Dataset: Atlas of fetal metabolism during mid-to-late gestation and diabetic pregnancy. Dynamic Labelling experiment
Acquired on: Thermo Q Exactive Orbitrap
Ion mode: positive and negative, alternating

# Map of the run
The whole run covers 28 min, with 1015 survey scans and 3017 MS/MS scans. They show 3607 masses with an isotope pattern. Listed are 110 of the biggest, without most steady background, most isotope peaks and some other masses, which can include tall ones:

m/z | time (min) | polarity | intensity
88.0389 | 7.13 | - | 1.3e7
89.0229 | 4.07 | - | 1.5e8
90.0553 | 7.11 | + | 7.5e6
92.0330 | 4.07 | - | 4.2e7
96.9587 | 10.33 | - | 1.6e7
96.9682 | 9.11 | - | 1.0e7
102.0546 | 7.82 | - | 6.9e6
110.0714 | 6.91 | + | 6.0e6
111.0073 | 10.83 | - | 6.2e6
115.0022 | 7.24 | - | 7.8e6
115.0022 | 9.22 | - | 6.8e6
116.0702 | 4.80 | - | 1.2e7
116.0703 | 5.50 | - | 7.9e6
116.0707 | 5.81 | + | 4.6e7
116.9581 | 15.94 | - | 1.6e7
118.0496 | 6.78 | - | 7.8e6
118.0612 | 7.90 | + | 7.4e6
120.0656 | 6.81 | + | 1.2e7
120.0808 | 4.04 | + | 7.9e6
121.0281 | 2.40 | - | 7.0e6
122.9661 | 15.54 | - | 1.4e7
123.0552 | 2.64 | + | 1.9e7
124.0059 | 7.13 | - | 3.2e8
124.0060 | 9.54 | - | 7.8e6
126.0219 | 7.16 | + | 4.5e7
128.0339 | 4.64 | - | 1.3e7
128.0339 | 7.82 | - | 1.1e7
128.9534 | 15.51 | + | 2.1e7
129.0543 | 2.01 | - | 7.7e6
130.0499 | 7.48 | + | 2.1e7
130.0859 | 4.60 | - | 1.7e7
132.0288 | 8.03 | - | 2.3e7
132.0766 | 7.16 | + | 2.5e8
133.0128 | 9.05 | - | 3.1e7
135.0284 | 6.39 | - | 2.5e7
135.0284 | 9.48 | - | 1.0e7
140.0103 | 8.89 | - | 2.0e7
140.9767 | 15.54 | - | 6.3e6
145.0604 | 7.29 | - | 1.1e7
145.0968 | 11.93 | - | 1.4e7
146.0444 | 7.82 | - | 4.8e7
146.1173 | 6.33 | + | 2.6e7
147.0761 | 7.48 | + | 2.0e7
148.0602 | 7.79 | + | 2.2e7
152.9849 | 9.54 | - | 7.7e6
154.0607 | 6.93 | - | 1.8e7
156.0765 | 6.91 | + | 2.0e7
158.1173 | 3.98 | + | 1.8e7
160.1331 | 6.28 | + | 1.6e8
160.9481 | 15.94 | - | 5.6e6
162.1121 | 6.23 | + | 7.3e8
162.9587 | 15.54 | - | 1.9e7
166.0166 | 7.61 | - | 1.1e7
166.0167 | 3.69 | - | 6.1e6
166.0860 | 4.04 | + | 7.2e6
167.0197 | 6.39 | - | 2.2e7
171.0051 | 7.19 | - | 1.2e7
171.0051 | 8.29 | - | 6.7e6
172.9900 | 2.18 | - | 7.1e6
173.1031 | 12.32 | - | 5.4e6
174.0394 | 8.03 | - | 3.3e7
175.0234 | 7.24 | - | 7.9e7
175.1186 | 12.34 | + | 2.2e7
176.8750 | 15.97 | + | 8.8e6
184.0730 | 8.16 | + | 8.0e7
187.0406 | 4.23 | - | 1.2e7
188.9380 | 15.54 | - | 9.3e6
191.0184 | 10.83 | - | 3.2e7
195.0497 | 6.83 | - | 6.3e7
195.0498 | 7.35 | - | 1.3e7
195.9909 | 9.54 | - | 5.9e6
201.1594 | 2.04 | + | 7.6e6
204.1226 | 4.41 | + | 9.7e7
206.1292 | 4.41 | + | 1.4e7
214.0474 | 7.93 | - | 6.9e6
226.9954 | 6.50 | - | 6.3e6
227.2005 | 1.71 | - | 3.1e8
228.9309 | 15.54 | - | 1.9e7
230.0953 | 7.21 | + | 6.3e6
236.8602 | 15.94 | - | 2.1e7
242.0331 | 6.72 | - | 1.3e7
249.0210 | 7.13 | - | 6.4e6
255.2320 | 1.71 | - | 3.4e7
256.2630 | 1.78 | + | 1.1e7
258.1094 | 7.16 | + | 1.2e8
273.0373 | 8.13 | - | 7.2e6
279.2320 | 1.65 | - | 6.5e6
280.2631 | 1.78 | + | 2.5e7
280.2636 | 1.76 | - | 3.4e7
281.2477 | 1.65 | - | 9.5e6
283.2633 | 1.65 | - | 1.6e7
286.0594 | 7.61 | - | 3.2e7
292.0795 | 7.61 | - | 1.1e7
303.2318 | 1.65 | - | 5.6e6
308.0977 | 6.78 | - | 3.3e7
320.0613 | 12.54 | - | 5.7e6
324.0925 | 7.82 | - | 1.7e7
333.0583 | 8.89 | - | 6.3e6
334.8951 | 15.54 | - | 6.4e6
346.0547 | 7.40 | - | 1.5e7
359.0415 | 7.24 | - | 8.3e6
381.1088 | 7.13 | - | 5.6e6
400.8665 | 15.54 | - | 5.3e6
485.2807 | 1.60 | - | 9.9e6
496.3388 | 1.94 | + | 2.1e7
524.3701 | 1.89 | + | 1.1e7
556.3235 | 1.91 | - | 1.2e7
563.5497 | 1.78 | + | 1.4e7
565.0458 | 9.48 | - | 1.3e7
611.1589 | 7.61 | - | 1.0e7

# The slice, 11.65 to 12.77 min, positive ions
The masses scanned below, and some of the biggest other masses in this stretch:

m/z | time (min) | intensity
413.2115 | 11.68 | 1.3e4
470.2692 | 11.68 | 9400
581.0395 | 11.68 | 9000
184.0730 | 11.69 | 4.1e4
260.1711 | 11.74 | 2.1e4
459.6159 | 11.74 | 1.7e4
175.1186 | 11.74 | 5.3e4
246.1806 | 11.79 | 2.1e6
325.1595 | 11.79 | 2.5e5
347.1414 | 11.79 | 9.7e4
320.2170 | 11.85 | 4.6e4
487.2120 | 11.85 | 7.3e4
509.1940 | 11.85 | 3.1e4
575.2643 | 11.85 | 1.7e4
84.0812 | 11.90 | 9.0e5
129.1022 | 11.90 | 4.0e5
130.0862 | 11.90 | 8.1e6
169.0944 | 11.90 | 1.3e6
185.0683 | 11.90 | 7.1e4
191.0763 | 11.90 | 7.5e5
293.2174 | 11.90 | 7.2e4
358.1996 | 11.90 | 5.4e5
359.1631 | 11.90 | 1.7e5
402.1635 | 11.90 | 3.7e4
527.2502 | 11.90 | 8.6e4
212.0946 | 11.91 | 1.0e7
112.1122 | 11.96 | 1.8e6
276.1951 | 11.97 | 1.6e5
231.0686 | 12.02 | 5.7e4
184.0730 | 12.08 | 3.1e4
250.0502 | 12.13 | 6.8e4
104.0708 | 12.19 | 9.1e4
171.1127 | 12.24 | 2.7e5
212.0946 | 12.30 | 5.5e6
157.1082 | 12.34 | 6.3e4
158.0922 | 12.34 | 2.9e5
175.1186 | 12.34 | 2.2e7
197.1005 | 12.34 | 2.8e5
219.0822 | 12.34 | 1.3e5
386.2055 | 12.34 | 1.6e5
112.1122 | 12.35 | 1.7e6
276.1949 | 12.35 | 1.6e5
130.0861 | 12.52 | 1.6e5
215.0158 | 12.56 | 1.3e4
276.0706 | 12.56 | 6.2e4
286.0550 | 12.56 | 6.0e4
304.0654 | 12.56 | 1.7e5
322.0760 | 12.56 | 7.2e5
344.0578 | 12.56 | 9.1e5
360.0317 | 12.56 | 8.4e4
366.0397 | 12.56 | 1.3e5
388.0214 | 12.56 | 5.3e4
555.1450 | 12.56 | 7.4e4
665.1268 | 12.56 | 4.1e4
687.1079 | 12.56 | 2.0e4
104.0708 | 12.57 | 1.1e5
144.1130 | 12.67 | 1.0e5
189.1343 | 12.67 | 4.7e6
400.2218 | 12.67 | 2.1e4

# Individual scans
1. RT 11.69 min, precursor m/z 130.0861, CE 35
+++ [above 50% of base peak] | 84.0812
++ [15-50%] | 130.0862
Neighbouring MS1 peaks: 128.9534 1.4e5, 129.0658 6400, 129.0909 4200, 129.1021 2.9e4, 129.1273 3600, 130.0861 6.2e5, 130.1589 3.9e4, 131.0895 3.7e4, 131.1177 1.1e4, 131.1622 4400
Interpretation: C6H12NO2+; most likely C6H11NO2 as [M+H]+. No structure assigned. Confidence 0.96. Likely class: Carboxylic acids and derivatives.
Peak formulas, by exact mass:
  84.0812 C5H10N+ (CH2O2 lost)
  130.0862 C6H12NO2+ precursor
Candidates for C6H11NO2 [M+H]+, with the chance of each:
  Pipecolic acid, O=C(O)C1CCCCN1 0.11
  cycloleucine, NC1(C(=O)O)CCCC1 0.04
  other 0.85

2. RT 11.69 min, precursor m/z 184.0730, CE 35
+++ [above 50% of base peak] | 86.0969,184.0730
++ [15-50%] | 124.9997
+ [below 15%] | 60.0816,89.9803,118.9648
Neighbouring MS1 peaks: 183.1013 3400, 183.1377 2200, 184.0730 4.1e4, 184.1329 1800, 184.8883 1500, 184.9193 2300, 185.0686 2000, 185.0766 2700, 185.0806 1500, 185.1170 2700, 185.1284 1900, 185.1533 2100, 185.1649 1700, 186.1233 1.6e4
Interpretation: Ion formula C5H15NO4P+; adduct and structure open. Confidence 1.00.
Peak formulas, by exact mass:
  60.0816 C3H10N+
  86.0969 C5H12N+ (H3PO4 lost)
  124.9997 C2H6O4P+ (C3H9N lost)
  184.0730 C5H15NO4P+ precursor

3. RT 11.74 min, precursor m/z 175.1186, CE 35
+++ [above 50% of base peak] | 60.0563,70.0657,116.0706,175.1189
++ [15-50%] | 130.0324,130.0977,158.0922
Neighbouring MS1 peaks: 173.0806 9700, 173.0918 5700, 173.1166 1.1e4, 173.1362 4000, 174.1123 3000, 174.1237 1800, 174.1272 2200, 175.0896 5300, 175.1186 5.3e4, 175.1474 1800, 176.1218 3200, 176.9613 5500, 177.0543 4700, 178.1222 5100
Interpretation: Putatively Arginine (C6H14N4O2, [M+H]+): N=C(N)NCCCC(N)C(=O)O. Belongs to Organic acids and derivatives > Carboxylic acids and derivatives.
Peak formulas, by exact mass:
  70.0657 C4H8N+
  116.0706 C5H10NO2+ (*CCCC(N)C(=O)O)
  130.0977 C5H12N3O+ (CH3NO lost)
  158.0922 C6H12N3O2+ (NH3 lost)
  175.1189 C6H15N4O2+ precursor

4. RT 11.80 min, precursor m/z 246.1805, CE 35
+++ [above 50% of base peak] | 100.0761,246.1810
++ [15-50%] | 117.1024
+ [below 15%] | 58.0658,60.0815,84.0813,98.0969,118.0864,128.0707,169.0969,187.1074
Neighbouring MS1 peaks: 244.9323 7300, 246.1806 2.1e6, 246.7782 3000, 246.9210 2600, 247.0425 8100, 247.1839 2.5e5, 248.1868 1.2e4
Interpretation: C11H24N3O3+; most likely C11H24N3O3 as [M]+. No structure assigned. Confidence 0.71. Likely class: Carboxylic acids and derivatives.
Peak formulas, by exact mass:
  58.0658 C3H8N+
  100.0761 C5H10NO+
  117.1024 C5H13N2O+
  118.0864 C5H12NO2+
  246.1810 C11H24N3O3+ precursor
Candidates for C11H24N3O3 [M]+, with the chance of each:
  C[N+](C)(C)CC(=O)NCCCCC(N)C(=O)O 0.22
  C[N+](C)(C)CC(=O)NC(CCCCN)C(=O)O (in silico) 0.12
  other 0.66

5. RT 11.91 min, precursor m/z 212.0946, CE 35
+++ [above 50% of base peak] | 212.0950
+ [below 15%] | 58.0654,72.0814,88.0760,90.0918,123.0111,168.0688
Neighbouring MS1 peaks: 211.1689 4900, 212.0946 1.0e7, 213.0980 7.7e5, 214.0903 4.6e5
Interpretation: Ion formula C7H18NO4S+; adduct and structure open. Confidence 1.00. Likely class: Organic sulfonic acids and derivatives.
Peak formulas, by exact mass:
  58.0654 C3H8N+
  72.0814 C4H10N+
  88.0760 C4H10NO+
  90.0918 C4H12NO+
  123.0111 C3H7O3S+ (C4H11NO lost)
  168.0688 C5H14NO3S+ (C2H4O lost)
  212.0950 C7H18NO4S+ precursor

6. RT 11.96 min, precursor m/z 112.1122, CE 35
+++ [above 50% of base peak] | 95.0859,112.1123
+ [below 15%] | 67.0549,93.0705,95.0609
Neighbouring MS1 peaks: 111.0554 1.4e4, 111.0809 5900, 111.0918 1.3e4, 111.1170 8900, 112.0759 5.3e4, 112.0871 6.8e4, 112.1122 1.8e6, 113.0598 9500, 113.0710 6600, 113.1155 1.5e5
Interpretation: Ion formula C7H14N+; adduct and structure open. Confidence 1.00.
Peak formulas, by exact mass:
  67.0549 C5H7+ (C2H7N lost)
  95.0859 C7H11+ (NH3 lost)
  112.1123 C7H14N+ precursor

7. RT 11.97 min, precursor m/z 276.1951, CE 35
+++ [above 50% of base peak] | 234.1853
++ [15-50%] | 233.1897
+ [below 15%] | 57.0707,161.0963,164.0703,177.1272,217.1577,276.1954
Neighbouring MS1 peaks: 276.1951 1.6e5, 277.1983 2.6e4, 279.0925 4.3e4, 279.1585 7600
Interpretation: Ion formula C17H26NO2+; adduct and structure open. Confidence 0.99.
Peak formulas, by exact mass:
  57.0707 C4H9+
  161.0963 C11H13O+
  177.1272 C12H17O+ (C5H9NO lost)
  233.1897 C16H25O+ (HNCO lost)
  234.1853 C15H24NO+ (C2H2O lost)
  276.1954 C17H26NO2+ precursor

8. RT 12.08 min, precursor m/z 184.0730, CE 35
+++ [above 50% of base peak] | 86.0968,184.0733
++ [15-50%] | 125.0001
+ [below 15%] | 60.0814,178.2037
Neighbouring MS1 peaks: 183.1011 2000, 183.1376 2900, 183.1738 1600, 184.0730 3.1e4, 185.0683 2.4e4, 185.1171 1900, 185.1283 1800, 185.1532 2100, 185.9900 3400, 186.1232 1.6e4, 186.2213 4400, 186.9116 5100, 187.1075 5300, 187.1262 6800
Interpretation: Ion formula C5H15NO4P+; adduct and structure open. Confidence 0.93.
Peak formulas, by exact mass:
  60.0814 C3H10N+
  86.0968 C5H12N+ (H3PO4 lost)
  125.0001 C2H6O4P+ (C3H9N lost)
  184.0733 C5H15NO4P+ precursor

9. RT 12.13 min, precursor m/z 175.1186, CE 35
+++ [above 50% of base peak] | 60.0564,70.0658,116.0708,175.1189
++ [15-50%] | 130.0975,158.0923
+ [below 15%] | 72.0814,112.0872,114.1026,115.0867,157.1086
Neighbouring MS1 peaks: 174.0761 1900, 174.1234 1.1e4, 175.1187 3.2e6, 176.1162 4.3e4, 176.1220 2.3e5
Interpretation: [M+H]+, C6H14N4O2, N=C(N)NCCCC(N)C(=O)O, Arginine [level 2].
Peak formulas, by exact mass:
  70.0658 C4H8N+
  72.0814 C4H10N+
  112.0872 C5H10N3+ (CH5NO2 lost)
  114.1026 C5H12N3+ (CH3NO2 lost)
  115.0867 C5H11N2O+ (CH4N2O lost)
  116.0708 C5H10NO2+ (*CCCC(N)C(=O)O)
  130.0975 C5H12N3O+ (CH3NO lost)
  157.1086 C6H13N4O+ (H2O lost)
  158.0923 C6H12N3O2+ (NH3 lost)
  175.1189 C6H15N4O2+ precursor

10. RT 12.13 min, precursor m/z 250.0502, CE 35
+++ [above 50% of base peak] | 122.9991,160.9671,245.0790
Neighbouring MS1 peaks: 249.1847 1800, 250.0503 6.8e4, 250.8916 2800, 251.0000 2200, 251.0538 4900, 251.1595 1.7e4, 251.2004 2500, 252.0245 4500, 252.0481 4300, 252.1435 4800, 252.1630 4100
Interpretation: Ion formula C7H17KNO4S+; adduct and structure open. Another ion of the same compound would help confirm this. Confidence 0.95.
Peak formulas, by exact mass:
  160.9671 C3H6KO3S+ (C4H11NO lost)

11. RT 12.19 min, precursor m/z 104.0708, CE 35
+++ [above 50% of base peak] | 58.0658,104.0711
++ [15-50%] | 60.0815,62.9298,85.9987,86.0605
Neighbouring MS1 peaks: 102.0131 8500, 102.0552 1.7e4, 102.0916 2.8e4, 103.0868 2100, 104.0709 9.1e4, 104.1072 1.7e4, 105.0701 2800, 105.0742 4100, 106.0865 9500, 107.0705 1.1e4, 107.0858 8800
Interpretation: Ion formula C4H10NO2+; adduct and structure open. Confidence 0.93.
Peak formulas, by exact mass:
  58.0658 C3H8N+ (CH2O2 lost)
  60.0815 C3H10N+ (CO2 lost)
  86.0605 C4H8NO+ (H2O lost)
  104.0711 C4H10NO2+ precursor
Candidates for C4H9NO2 [M+H]+, with the chance of each:
  azetidin-1-ylmethanediol, OC(O)N1CCC1 0.07
  3-amino-1-hydroxybutan-2-one, CC(N)C(=O)CO 0.05
  1-hydroxy-1-(methylamino)propan-2-one, CNC(O)C(C)=O 0.04
  other 0.84

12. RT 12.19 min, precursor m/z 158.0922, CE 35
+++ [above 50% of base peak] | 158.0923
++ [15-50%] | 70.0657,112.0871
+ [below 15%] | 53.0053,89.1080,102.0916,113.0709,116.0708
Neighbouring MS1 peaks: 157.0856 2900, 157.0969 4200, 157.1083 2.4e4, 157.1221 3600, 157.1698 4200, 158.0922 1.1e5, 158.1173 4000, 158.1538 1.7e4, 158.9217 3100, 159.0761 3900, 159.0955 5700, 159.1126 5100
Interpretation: Comes out with scan 9, and together they fit one molecule, C6H14N4O2, as [M+H]+ there and [M+H-NH3]+ here. That would make the ion C6H12N3O2+.
Peak formulas, by exact mass:
  70.0657 C4H8N+ (C2H4N2O2 lost)
  102.0916 C5H12NO+ (CN2O lost)
  112.0871 C5H10N3+ (CH2O2 lost)
  113.0709 C5H9N2O+ (CH3NO lost)
  116.0708 C5H10NO2+ (CH2N2 lost)
  158.0923 C6H12N3O2+ precursor
Candidates for C6H11N3O2 [M+H]+, with the chance of each:
  2-amino-5-(cyanoamino)pentanoic acid, N#CNCCCC(N)C(=O)O 0.15
  NC1=NCCCC(C(=O)O)N1 0.15
  2-amino-2-(propyliminomethylimino)acetic acid, CCCN=CN=C(N)C(=O)O 0.04
  other 0.66

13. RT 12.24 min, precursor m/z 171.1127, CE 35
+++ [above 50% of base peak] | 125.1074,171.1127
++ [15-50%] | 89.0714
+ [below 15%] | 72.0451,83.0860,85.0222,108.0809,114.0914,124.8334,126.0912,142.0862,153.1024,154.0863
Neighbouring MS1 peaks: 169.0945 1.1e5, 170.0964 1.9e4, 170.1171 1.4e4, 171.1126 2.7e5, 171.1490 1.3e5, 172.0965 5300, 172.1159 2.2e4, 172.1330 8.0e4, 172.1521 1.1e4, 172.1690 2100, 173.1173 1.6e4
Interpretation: Ion formula C8H15N2O2+; adduct and structure open. Confidence 0.99.
Peak formulas, by exact mass:
  72.0451 C3H6NO+ (C5H9NO lost)
  83.0860 C6H11+ (C2H4N2O2 lost)
  89.0714 C3H9N2O+ (C5H6O lost)
  108.0809 C7H10N+ (CH5NO2 lost)
  114.0914 C6H12NO+ (C2H3NO lost)
  125.1074 C7H13N2+ (CH2O2 lost)
  126.0912 C7H12NO+ (CH3NO lost)
  142.0862 C7H12NO2+ (CH3N lost)
  153.1024 C8H13N2O+ (H2O lost)
  154.0863 C8H12NO2+ (NH3 lost)
  171.1127 C8H15N2O2+ precursor

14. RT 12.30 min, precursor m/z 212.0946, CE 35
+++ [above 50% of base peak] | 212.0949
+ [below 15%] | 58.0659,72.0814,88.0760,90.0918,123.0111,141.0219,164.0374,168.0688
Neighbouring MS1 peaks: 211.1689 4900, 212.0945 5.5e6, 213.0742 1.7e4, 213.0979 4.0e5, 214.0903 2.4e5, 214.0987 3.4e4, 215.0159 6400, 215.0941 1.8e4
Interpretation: Ion formula C7H18NO4S+; adduct and structure open. Confidence 1.00. Likely class: Organic sulfonic acids and derivatives.
Peak formulas, by exact mass:
  58.0659 C3H8N+
  72.0814 C4H10N+
  88.0760 C4H10NO+
  90.0918 C4H12NO+
  123.0111 C3H7O3S+ (C4H11NO lost)
  141.0219 C3H9O4S+ (C4H9N lost)
  164.0374 C5H10NO3S+
  168.0688 C5H14NO3S+ (C2H4O lost)
  212.0949 C7H18NO4S+ precursor

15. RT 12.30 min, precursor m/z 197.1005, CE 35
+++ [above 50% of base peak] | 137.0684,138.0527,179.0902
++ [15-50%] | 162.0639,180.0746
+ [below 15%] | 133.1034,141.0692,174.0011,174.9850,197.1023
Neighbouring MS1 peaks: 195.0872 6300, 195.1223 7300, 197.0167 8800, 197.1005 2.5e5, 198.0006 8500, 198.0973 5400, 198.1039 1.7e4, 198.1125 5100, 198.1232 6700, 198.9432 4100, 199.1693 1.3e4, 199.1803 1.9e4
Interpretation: Appears at about the same time as scan 9, and together they fit one molecule, C6H14N4O2, as [M+H]+ there and [M+Na]+ here. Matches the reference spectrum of Arginine. Formula C6H14N4O2, ion [M+Na]+, structure N=C(N)NCCCC(N)C(=O)O. Class: Organic acids and derivatives > Carboxylic acids and derivatives.
Peak formulas, by exact mass:
  137.0684 C5H10N2NaO+ (CH4N2O lost)
  138.0527 C5H9NNaO2+ (CH5N3 lost)
  179.0902 C6H12N4NaO+ (H2O lost)
  180.0746 C6H11N3NaO2+ (NH3 lost)
  197.1023 C6H14N4NaO2+ precursor

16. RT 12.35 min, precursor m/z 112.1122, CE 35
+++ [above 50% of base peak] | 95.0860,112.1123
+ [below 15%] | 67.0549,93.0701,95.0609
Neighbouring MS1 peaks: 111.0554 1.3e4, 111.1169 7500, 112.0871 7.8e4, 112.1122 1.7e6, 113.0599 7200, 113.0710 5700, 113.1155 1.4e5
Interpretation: Ion formula C7H14N+; adduct and structure open. Confidence 1.00.
Peak formulas, by exact mass:
  67.0549 C5H7+ (C2H7N lost)
  95.0860 C7H11+ (NH3 lost)
  112.1123 C7H14N+ precursor

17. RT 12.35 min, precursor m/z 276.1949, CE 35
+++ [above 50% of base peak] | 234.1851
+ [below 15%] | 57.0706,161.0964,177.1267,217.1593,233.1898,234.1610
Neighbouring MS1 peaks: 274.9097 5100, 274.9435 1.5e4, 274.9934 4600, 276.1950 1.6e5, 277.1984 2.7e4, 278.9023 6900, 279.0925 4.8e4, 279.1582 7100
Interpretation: Ion formula C17H26NO2+; adduct and structure open. Confidence 0.93.
Peak formulas, by exact mass:
  57.0706 C4H9+
  161.0964 C11H13O+
  177.1267 C12H17O+ (C5H9NO lost)
  217.1593 C15H21O+ (C2H5NO lost)
  233.1898 C16H25O+ (HNCO lost)
  234.1851 C15H24NO+ (C2H2O lost)
Candidates for C17H25NO2 [M+H]+, with the chance of each:
  CC(C)(C)c1cc(C2CC(=O)N2)cc(C(C)(C)C)c1O (in silico) 0.10
  3-(3,5-ditert-butyl-2-hydroxyphenyl)prop-2-enamide, CC(C)(C)c1cc(C=CC(N)=O)c(O)c(C(C)(C)C)c1 0.03
  other 0.87

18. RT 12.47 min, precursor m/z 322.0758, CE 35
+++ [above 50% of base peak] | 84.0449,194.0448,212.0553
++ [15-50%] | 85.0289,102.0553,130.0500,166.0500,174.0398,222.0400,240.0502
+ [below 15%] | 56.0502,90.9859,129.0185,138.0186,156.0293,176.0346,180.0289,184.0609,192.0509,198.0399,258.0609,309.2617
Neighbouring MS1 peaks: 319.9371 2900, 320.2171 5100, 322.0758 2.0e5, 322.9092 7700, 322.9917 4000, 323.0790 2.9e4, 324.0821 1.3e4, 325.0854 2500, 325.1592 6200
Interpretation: C11H16NO10+; most likely C11H15NO10 as [M+H]+. No structure assigned. Confidence 1.00. Likely class: Carboxylic acids and derivatives.
Peak formulas, by exact mass:
  56.0502 C3H6N+
  84.0449 C4H6NO+
  85.0289 C4H5O2+
  102.0553 C4H8NO2+
  129.0185 C5H5O4+
  130.0500 C5H8NO3+
  138.0186 C6H4NO3+
  156.0293 C6H6NO4+
  166.0500 C8H8NO3+
  174.0398 C6H8NO5+
  176.0346 C9H6NO3+
  180.0289 C8H6NO4+
  184.0609 C8H10NO4+
  194.0448 C9H8NO4+
  198.0399 C8H8NO5+
  212.0553 C9H10NO5+
  222.0400 C10H8NO5+
  240.0502 C10H10NO6+
  258.0609 C10H12NO7+ (CH2O2 + H2O lost)

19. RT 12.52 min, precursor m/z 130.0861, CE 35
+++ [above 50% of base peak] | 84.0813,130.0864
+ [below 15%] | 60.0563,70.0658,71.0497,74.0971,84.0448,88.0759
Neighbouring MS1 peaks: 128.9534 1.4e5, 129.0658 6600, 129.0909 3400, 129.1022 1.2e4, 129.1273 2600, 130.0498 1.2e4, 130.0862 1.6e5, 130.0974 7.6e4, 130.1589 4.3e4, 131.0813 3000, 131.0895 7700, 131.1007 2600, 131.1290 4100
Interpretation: Ion formula C6H12NO2+; adduct and structure open. Confidence 1.00. Likely class: Carboxylic acids and derivatives. May be an in-source fragment.
Peak formulas, by exact mass:
  70.0658 C4H8N+ (C2H4O2 lost)
  71.0497 C4H7O+ (C2H5NO lost)
  84.0448 C4H6NO+ (C2H6O lost)
  84.0813 C5H10N+ (CH2O2 lost)
  130.0864 C6H12NO2+ precursor

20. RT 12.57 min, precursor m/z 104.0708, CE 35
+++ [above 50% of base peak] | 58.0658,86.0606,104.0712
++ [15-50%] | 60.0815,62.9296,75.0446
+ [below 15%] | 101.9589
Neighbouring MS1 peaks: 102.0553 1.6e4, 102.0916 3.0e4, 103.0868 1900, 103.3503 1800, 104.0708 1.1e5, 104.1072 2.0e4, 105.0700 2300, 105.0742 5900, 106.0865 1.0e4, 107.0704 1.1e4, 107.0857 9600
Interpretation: C4H10NO2+; most likely C4H9NO2 as [M+H]+. No structure assigned. Confidence 0.95.
Peak formulas, by exact mass:
  58.0658 C3H8N+ (CH2O2 lost)
  60.0815 C3H10N+ (CO2 lost)
  75.0446 C3H7O2+ (CH3N lost)
  86.0606 C4H8NO+ (H2O lost)
  104.0712 C4H10NO2+ precursor
Candidates for C4H9NO2 [M+H]+, with the chance of each:
  3-aminoisobutanoic acid, CC(CN)C(=O)O 0.23
  other 0.77

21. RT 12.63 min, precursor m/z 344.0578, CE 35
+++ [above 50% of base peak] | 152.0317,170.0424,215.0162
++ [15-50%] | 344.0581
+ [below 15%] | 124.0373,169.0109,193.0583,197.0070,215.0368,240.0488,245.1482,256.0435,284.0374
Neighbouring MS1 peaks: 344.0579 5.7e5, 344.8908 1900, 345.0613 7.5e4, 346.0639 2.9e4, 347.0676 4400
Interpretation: Appears at about the same time as scan 18, and together they fit one molecule, C11H15NO10, as [M+H]+ there and [M+Na]+ here. The ion is then C11H15NNaO10+.
Peak formulas, by exact mass:
  124.0373 C4H7NNaO2+
  152.0317 C5H7NNaO3+
  169.0109 C5H6NaO5+
  170.0424 C5H9NNaO4+
  197.0070 C8H5O6+
  215.0162 C6H8NaO7+
  284.0374 C9H11NNaO8+ (C2H4O2 lost)
  344.0581 C11H15NNaO10+ precursor
Candidates for C11H15NO10 [M+Na]+, with the chance of each:
  O=C(O)CCC(NC(=O)CC(O)(CC(=O)O)C(=O)O)C(=O)O 0.16
  O=C(O)CCC(NC(=O)C(O)(CC(=O)O)CC(=O)O)C(=O)O 0.05
  NC(CCC(=O)OC(CC(=O)O)(CC(=O)O)C(=O)O)C(=O)O 0.05
  NC(CCC(=O)O)C(=O)OC(CC(=O)O)(CC(=O)O)C(=O)O 0.04
  other 0.70

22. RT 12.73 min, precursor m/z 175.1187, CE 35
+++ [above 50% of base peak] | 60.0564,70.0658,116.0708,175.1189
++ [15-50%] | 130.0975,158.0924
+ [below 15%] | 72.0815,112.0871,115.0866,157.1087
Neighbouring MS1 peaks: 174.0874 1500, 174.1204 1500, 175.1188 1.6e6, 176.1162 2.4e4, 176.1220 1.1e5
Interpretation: C6H14N4O2, seen as [M+H]+. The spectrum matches Arginine, N=C(N)NCCCC(N)C(=O)O (MSI level 2). Stereochemistry is not determined. Belongs to Organic acids and derivatives > Carboxylic acids and derivatives.
Peak formulas, by exact mass:
  70.0658 C4H8N+
  72.0815 C4H10N+
  112.0871 C5H10N3+ (CH5NO2 lost)
  115.0866 C5H11N2O+ (CH4N2O lost)
  116.0708 C5H10NO2+ (*CCCC(N)C(=O)O)
  130.0975 C5H12N3O+ (CH3NO lost)
  157.1087 C6H13N4O+ (H2O lost)
  158.0924 C6H12N3O2+ (NH3 lost)
  175.1189 C6H15N4O2+ precursor

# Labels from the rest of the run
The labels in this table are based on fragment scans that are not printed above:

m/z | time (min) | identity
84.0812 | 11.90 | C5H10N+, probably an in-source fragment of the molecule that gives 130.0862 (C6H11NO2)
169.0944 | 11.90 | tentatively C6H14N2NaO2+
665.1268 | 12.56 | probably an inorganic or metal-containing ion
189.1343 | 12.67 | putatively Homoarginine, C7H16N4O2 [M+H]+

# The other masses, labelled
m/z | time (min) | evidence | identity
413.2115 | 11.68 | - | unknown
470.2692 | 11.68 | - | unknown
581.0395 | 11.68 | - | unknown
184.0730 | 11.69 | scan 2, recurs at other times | C5H15NO4P+ (perhaps background, or a peak's tail)
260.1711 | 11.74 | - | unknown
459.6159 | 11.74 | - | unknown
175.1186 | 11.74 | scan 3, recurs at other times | putatively Arginine, C6H14N4O2 [M+H]+ (perhaps background, or a peak's tail)
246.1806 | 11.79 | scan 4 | probably C11H24N3O3 [M]+
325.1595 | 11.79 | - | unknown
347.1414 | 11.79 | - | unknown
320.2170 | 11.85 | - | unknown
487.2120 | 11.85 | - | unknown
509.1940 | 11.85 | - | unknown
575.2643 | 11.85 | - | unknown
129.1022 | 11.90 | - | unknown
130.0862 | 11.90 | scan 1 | probably C6H11NO2 [M+H]+
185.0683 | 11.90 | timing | probably [M+K]+ of the molecule that gives 169.0944 (tentatively C6H14N2O2)
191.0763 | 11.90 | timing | probably [M+2Na-H]+ of the molecule that gives 169.0944 (tentatively C6H14N2O2)
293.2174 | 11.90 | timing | probably [2M+H]+ of the molecule that gives 169.0944 (tentatively C6H14N2O2)
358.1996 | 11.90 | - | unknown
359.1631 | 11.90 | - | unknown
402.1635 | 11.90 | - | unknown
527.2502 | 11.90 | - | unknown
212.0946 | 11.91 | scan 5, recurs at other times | C7H18NO4S+ (perhaps background, or a peak's tail)
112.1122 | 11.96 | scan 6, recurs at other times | C7H14N+ (perhaps background, or a peak's tail)
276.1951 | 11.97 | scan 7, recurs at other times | C17H26NO2+ (perhaps background, or a peak's tail)
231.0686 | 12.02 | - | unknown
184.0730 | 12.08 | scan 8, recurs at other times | C5H15NO4P+ (perhaps background, or a peak's tail)
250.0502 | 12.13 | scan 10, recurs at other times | probably C7H17KNO4S+ (perhaps background, or a peak's tail)
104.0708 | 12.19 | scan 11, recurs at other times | C4H10NO2+ (perhaps background, or a peak's tail)
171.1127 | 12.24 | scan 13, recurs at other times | C8H15N2O2+ (perhaps background, or a peak's tail)
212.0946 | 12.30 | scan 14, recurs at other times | C7H18NO4S+ (perhaps background, or a peak's tail)
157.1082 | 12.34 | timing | probably [M+H-H2O]+ of the molecule that gives 175.1186 (putatively Arginine)
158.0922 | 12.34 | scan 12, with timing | probably [M+H-NH3]+ of the molecule that gives 175.1186 (putatively Arginine)
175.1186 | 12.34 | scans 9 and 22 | putatively Arginine, C6H14N4O2 [M+H]+
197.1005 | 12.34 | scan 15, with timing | probably [M+Na]+ of the molecule that gives 175.1186 (putatively Arginine)
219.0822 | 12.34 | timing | probably [M+2Na-H]+ of the molecule that gives 175.1186 (putatively Arginine)
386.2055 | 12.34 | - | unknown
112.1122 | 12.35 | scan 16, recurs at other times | C7H14N+ (perhaps background, or a peak's tail)
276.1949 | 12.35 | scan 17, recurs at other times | C17H26NO2+ (perhaps background, or a peak's tail)
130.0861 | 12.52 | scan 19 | C6H12NO2+
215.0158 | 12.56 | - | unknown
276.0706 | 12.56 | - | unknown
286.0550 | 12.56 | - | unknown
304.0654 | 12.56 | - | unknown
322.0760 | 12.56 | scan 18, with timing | probably [M+H]+ of the molecule that gives 344.0578 (C11H15NO10)
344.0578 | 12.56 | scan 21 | probably C11H15NO10 [M+Na]+
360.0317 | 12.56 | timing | probably [M+K]+ of the molecule that gives 344.0578 (C11H15NO10)
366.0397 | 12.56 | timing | probably [M+2Na-H]+ of the molecule that gives 344.0578 (C11H15NO10)
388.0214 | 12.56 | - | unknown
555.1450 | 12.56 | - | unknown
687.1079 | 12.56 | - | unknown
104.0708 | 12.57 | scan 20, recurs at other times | probably C4H9NO2 [M+H]+ (perhaps background, or a peak's tail)
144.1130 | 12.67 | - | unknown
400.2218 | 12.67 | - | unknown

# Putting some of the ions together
- At 11.90 min, 2 masses probably come from one molecule, C6H11NO2: 130.0862 [M+H]+ and 84.0812 fragment.
- At 11.90 min, 4 masses probably come from one molecule, C6H14N2O2: 169.0944 [M+Na]+, 185.0683 [M+K]+, 191.0763 [M+2Na-H]+ and 293.2174 [2M+H]+.
- At 12.34 min, 5 masses probably come from one molecule, putatively Arginine (C6H14N4O2): 175.1186 [M+H]+, 197.1005 [M+Na]+, 157.1082 [M+H-H2O]+, 219.0822 [M+2Na-H]+ and 158.0922 [M+H-NH3]+.
- At 12.56 min, 4 masses probably come from one molecule, C11H15NO10: 344.0578 [M+Na]+, 322.0760 [M+H]+, 360.0317 [M+K]+ and 366.0397 [M+2Na-H]+.